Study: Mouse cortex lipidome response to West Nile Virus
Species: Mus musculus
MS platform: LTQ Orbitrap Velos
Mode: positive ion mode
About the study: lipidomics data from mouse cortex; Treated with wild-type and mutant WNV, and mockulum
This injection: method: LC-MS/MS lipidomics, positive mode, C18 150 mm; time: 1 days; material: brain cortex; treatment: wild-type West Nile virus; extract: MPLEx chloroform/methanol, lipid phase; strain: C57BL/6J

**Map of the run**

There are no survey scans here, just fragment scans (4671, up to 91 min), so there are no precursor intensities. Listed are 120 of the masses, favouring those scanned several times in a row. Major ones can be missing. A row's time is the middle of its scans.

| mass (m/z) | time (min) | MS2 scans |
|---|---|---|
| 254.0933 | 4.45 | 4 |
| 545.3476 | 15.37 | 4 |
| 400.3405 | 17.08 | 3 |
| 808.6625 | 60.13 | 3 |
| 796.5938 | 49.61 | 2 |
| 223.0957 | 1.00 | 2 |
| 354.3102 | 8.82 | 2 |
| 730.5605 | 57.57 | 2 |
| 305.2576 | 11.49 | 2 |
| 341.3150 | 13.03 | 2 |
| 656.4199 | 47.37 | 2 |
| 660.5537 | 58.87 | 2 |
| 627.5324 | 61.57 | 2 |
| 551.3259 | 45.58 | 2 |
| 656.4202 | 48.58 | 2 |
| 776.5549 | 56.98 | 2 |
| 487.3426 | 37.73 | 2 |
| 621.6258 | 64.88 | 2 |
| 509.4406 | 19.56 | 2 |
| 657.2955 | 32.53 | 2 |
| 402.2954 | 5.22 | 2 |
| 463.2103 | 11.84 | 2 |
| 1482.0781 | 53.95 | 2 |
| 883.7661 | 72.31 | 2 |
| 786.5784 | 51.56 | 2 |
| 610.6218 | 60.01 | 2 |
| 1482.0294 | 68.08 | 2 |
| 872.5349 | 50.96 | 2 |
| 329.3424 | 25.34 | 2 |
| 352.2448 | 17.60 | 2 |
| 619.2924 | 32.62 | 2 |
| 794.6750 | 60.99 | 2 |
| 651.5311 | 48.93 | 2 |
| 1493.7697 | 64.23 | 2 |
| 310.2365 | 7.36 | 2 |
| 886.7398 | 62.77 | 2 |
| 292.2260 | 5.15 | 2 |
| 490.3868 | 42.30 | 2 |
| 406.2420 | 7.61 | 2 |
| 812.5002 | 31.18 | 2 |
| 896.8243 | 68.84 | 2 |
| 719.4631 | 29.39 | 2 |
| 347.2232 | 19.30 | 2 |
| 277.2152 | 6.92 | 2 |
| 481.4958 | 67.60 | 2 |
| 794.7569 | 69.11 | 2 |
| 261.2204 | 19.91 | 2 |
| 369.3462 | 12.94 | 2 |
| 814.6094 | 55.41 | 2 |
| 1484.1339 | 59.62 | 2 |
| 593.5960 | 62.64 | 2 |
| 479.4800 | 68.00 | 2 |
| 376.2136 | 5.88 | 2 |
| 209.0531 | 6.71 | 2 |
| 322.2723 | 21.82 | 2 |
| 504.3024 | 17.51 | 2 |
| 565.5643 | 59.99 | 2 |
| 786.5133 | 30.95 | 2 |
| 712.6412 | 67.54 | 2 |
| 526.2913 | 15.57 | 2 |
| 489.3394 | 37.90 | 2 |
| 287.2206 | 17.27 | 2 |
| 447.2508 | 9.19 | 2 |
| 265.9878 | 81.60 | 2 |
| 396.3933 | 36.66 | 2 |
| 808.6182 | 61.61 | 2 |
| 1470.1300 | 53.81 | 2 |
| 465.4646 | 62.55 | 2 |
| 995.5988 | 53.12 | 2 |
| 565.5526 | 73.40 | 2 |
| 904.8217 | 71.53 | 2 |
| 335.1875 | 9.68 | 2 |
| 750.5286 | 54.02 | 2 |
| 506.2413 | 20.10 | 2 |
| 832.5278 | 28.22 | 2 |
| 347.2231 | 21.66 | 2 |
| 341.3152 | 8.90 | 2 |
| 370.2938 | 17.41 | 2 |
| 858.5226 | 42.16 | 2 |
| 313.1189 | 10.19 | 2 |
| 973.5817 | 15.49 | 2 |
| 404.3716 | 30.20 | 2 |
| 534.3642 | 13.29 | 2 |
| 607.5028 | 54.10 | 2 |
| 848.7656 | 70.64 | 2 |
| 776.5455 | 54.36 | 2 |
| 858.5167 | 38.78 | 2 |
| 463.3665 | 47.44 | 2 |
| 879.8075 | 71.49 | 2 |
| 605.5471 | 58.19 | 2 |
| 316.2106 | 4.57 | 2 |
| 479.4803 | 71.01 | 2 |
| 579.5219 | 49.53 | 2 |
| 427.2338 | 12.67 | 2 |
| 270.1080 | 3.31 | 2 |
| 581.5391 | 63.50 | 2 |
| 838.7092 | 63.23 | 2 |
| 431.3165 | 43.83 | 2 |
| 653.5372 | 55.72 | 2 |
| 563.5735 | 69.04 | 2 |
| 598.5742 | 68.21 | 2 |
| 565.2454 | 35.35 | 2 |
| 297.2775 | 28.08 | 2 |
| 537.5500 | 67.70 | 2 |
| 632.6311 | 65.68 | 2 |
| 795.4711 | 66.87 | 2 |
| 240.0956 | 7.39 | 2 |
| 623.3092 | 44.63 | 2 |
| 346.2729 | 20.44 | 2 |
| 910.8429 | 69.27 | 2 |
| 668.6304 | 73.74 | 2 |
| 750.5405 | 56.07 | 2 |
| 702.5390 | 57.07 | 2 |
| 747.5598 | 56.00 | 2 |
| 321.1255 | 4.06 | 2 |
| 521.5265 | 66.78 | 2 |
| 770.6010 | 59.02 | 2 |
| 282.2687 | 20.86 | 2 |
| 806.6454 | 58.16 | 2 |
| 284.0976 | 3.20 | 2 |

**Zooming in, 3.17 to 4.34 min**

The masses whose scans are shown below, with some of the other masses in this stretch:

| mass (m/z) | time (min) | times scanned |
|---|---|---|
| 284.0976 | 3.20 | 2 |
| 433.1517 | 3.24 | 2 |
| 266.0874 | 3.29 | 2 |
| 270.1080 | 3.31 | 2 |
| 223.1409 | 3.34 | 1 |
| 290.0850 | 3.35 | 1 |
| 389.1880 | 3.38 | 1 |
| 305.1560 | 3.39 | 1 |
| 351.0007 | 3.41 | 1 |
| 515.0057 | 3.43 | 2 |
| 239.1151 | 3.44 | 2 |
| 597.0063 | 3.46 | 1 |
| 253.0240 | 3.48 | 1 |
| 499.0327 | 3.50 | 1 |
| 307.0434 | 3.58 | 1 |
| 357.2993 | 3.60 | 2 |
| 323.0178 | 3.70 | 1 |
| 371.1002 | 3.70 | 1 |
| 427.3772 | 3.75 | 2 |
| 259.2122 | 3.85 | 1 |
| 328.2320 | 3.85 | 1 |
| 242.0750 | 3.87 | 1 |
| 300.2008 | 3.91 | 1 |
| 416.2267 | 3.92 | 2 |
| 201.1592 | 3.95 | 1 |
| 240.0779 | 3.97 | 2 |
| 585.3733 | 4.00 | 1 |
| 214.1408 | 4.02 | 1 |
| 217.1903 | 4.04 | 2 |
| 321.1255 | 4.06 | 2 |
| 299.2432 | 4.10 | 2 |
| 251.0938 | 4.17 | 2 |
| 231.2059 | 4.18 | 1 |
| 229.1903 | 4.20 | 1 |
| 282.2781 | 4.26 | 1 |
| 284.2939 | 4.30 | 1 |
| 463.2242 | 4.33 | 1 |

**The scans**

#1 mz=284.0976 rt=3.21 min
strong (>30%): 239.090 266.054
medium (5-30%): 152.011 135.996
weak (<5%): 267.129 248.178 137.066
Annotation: The ion is C10H14N5O5+. A better scan would help confirm this.

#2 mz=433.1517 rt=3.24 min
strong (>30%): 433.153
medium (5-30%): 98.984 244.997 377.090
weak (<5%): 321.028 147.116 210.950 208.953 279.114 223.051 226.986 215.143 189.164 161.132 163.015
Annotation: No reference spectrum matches. Formula: undetermined. Mass differences fit C4H8 to 377.090. By mass alone: 147.116 C11H15+.

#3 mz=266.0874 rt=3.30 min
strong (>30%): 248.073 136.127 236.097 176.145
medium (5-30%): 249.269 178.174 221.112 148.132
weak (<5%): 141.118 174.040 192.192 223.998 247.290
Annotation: The ion is C10H12N5O4+. A better scan would help confirm this. Some main peaks are unassigned, so the spectrum may be mixed.

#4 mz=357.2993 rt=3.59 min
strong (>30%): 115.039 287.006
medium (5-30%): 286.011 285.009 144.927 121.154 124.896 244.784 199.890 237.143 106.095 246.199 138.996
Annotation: Best ion formula, uncertain: C21H41O4+.

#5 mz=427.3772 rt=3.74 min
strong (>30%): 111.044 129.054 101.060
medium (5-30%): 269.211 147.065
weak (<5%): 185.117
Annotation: Likely formula C26H50O4 ([M+H]+, ion C26H51O4+). (p = 0.99). Likely class: Fatty Acyls.
Chance of each structure for C26H50O4 [M+H]+: bis(8-methylnonyl) hexanedioate, CC(C)CCCCCCCOC(=O)CCCCC(=O)OCCCCCCCC(C)C (0.21) | didecyl hexanedioate, CCCCCCCCCCOC(=O)CCCCC(=O)OCCCCCCCCCC (0.08) | bis(5-methyl-2-propan-2-ylhexyl) hexanedioate, CC(C)CCC(COC(=O)CCCCC(=O)OCC(CCC(C)C)C(C)C)C(C)C (0.03) | not listed (0.68)
Peak formulas, by exact mass: 269.211 C16H29O3+ | 147.065 C6H11O4+ | 129.054 C6H9O3+ | 111.044 C6H7O2+ | 101.060 C5H9O2+

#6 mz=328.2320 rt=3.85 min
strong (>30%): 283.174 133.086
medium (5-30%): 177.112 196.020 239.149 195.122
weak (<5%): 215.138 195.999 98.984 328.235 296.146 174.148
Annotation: Likely formula C14H30O7 ([M+NH4]+, ion C14H34NO7+). (p = 0.80). Likely class: Organooxygen compounds.
Chance of each structure for C14H30O7 [M+NH4]+: CCOCCOCCOCCOCCOCCOCCO (0.32) | not listed (0.68)
Peak formulas, by exact mass: 328.235 C14H34NO7+ precursor | 283.174 C12H27O7+ (C2H7N lost) | 239.149 C10H23O6+ (C4H11NO lost) | 195.122 C8H19O5+ | 177.112 C8H17O4+ | 133.086 C6H13O3+

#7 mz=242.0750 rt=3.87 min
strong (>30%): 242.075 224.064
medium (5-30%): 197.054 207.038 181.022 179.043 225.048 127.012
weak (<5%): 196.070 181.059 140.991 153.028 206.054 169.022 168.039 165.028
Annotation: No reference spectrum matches. Formula: undetermined. Mass differences fit NH3 to 225.048, H2O to 224.064, H2O + NH3 to 207.038, CH3NO to 197.054.

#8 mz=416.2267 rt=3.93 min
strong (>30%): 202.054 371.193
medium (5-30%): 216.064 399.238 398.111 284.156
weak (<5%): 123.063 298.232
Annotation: The ion is C20H34NO8+. A better scan would help confirm this. Some main peaks are unassigned, so the spectrum may be mixed.

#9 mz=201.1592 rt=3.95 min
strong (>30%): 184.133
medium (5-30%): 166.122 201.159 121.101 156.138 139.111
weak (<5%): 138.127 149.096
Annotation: Tentatively decanediamide, NC(=O)CCCCCCCCC(N)=O or a related isomer (C10H20N2O2, [M+H]+). (p = 0.50). Likely class: Fatty Acyls.
Chance of each structure for C10H20N2O2 [M+H]+: decanediamide, NC(=O)CCCCCCCCC(N)=O (0.37) | 2-methylnonanediamide, CC(CCCCCCC(N)=O)C(N)=O (0.03) | not listed (0.60)
Peak formulas, by exact mass: 201.159 C10H21N2O2+ precursor | 184.133 C10H18NO2+ (NH3 lost) | 166.122 C10H16NO+ (H2O + NH3 lost) | 156.138 C9H18NO+ (CH3NO lost) | 139.111 C9H15O+ (CH6N2O lost) | 121.101 C9H13+

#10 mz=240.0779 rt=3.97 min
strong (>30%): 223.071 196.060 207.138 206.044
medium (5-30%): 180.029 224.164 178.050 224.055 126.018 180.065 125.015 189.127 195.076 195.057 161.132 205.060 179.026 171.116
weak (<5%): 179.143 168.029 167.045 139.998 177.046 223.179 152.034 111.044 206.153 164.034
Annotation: The ion is C12H15ClNO2+. A better scan would help confirm this. Some main peaks are unassigned, so the spectrum may be mixed.

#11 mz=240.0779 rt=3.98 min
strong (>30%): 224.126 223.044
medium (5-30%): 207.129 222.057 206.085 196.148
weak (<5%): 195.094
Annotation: The ion is C12H15ClNO2+. A better scan would help confirm this. Some main peaks are unassigned, so the spectrum may be mixed.

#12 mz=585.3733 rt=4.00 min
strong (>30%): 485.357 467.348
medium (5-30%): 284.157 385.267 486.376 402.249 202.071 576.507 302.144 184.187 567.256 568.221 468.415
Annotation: Best ion formula, uncertain: C30H53N2O9+. A better scan would help confirm this. (p = 0.72).
Peak formulas, by exact mass: 486.376 C27H52NO6+ (C3HNO3 lost) | 485.357 C26H49N2O6+ | 467.348 C26H47N2O5+ | 402.249 C20H36NO7+ | 302.144 C10H24NO9+ | 202.071 C8H12NO5+

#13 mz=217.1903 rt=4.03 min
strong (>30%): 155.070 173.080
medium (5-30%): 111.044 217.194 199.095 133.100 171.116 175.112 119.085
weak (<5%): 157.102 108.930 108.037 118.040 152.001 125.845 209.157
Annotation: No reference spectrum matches. Formula: undetermined.

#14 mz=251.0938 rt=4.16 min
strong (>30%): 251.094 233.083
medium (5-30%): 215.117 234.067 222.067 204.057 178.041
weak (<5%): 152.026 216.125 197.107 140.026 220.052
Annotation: Likely formula C13H15ClN2O ([M+H]+, ion C13H16ClN2O+). (p = 0.86).
Peak formulas, by exact mass: 251.094 C13H16ClN2O+ precursor | 234.067 C13H13ClNO+ (NH3 lost) | 233.083 C13H14ClN2+ (H2O lost) | 222.067 C12H13ClNO+ (CH3N lost) | 215.117 C13H15N2O+ (HCl lost) | 204.057 C12H11ClN+ (CH5NO lost) | 197.107 C13H13N2+ | 178.041 C10H9ClN+ (C3H7NO lost) | 152.026 C8H7ClN+ (C5H9NO lost)

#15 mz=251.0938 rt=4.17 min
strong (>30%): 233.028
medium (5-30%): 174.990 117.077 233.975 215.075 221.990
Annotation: The ion is C13H16ClN2O+. A better scan would help confirm this. Some main peaks are unassigned, so the spectrum may be mixed.

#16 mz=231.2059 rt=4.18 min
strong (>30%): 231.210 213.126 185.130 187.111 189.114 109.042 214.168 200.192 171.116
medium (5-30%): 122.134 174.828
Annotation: The ion is C12H27N2O2+. A better scan would help confirm this.

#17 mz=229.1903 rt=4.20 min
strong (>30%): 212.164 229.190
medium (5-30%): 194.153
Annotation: The ion is C12H25N2O2+. (p = 1.00).
Chance of each structure: Dodecanediamide, NC(=O)CCCCCCCCCCC(N)=O as [M+H]+ (0.44) | 2,9-dimethyldecanediamide, CC(CCCCCCC(C)C(N)=O)C(N)=O as [M+H]+ (0.06) | azacyclotridecane-2,13-dione, O=C1CCCCCCCCCCC(=O)N1 as [M+NH4]+ (0.04) | not listed (0.46)
Peak formulas, by exact mass: 229.190 C12H25N2O2+ precursor | 212.164 C12H22NO2+ (NH3 lost) | 194.153 C12H20NO+ (H2O + NH3 lost)

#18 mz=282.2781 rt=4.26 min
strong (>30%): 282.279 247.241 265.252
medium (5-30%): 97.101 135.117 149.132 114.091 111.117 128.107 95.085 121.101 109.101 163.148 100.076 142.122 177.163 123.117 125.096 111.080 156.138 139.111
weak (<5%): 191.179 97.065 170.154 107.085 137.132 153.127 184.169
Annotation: Tentatively the lipid FA 18:1 amide (C18H35NO, [M+H]+). (p = 0.51).
Peak formulas, by exact mass: 282.279 C18H36NO+ precursor | 265.252 C18H33O+ (NH3 lost) | 247.241 C18H31+ (H2O + NH3 lost) | 184.169 C11H22NO+ (C7H14 lost) | 170.154 C10H20NO+ | 156.138 C9H18NO+ | 153.127 C10H17O+ | 149.132 C11H17+ | 142.122 C8H16NO+ | 139.111 C9H15O+ | 137.132 C10H17+ | 135.117 C10H15+ | 128.107 C7H14NO+ | 125.096 C8H13O+ | 123.117 C9H15+ | 121.101 C9H13+ | 114.091 C6H12NO+ | 111.117 C8H15+ | 111.080 C7H11O+ | 109.101 C8H13+ | 107.085 C8H11+ | 100.076 C5H10NO+ | 97.101 C7H13+ | 97.065 C6H9O+ | 95.085 C7H11+

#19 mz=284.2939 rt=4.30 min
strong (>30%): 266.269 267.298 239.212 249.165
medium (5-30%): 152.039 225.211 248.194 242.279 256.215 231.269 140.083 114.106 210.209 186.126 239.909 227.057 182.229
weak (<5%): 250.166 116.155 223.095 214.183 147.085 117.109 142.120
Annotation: Best ion formula, uncertain: C18H38NO+.

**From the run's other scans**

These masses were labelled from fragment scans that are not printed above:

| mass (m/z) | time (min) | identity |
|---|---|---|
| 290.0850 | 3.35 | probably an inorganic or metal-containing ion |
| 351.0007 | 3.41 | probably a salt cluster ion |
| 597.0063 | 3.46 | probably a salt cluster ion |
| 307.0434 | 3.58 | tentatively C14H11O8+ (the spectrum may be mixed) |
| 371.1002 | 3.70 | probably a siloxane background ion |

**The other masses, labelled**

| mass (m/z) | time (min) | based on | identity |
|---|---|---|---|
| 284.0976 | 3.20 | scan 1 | probably C10H14N5O5+ |
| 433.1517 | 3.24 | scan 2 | no label |
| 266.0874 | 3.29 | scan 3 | probably C10H12N5O4+ (the spectrum may be mixed) |
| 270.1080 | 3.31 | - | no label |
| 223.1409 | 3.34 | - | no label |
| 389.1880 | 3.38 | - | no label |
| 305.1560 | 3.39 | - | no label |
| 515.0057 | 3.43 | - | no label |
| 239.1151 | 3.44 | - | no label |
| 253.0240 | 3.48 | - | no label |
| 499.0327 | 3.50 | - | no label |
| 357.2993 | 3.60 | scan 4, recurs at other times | tentatively C21H41O4+ (perhaps background, or a peak's tail) |
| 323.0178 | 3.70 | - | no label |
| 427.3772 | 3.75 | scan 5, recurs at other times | probably C26H50O4 [M+H]+ (perhaps background, or a peak's tail) |
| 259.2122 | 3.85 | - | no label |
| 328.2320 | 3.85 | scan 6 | probably C14H30O7 [M+NH4]+ |
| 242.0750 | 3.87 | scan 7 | no label |
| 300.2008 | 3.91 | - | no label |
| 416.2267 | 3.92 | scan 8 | probably C20H34NO8+ (the spectrum may be mixed) |
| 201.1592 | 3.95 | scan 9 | tentatively decanediamide or an isomer, C10H20N2O2 [M+H]+ |
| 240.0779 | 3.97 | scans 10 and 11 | probably C12H15ClNO2+ (the spectrum may be mixed) |
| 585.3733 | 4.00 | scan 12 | tentatively C30H53N2O9+ |
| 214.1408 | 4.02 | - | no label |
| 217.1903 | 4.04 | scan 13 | no label |
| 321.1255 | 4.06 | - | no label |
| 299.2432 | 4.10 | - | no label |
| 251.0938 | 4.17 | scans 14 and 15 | probably C13H15ClN2O [M+H]+ |
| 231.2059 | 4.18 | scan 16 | probably C12H27N2O2+ |
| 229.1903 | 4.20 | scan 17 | C12H25N2O2+ |
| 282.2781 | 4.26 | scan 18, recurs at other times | tentatively FA 18:1 amide, C18H35NO [M+H]+, usually a lab contaminant (perhaps background, or a peak's tail) |
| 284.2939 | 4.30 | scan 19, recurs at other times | tentatively C18H38NO+ (perhaps background, or a peak's tail) |
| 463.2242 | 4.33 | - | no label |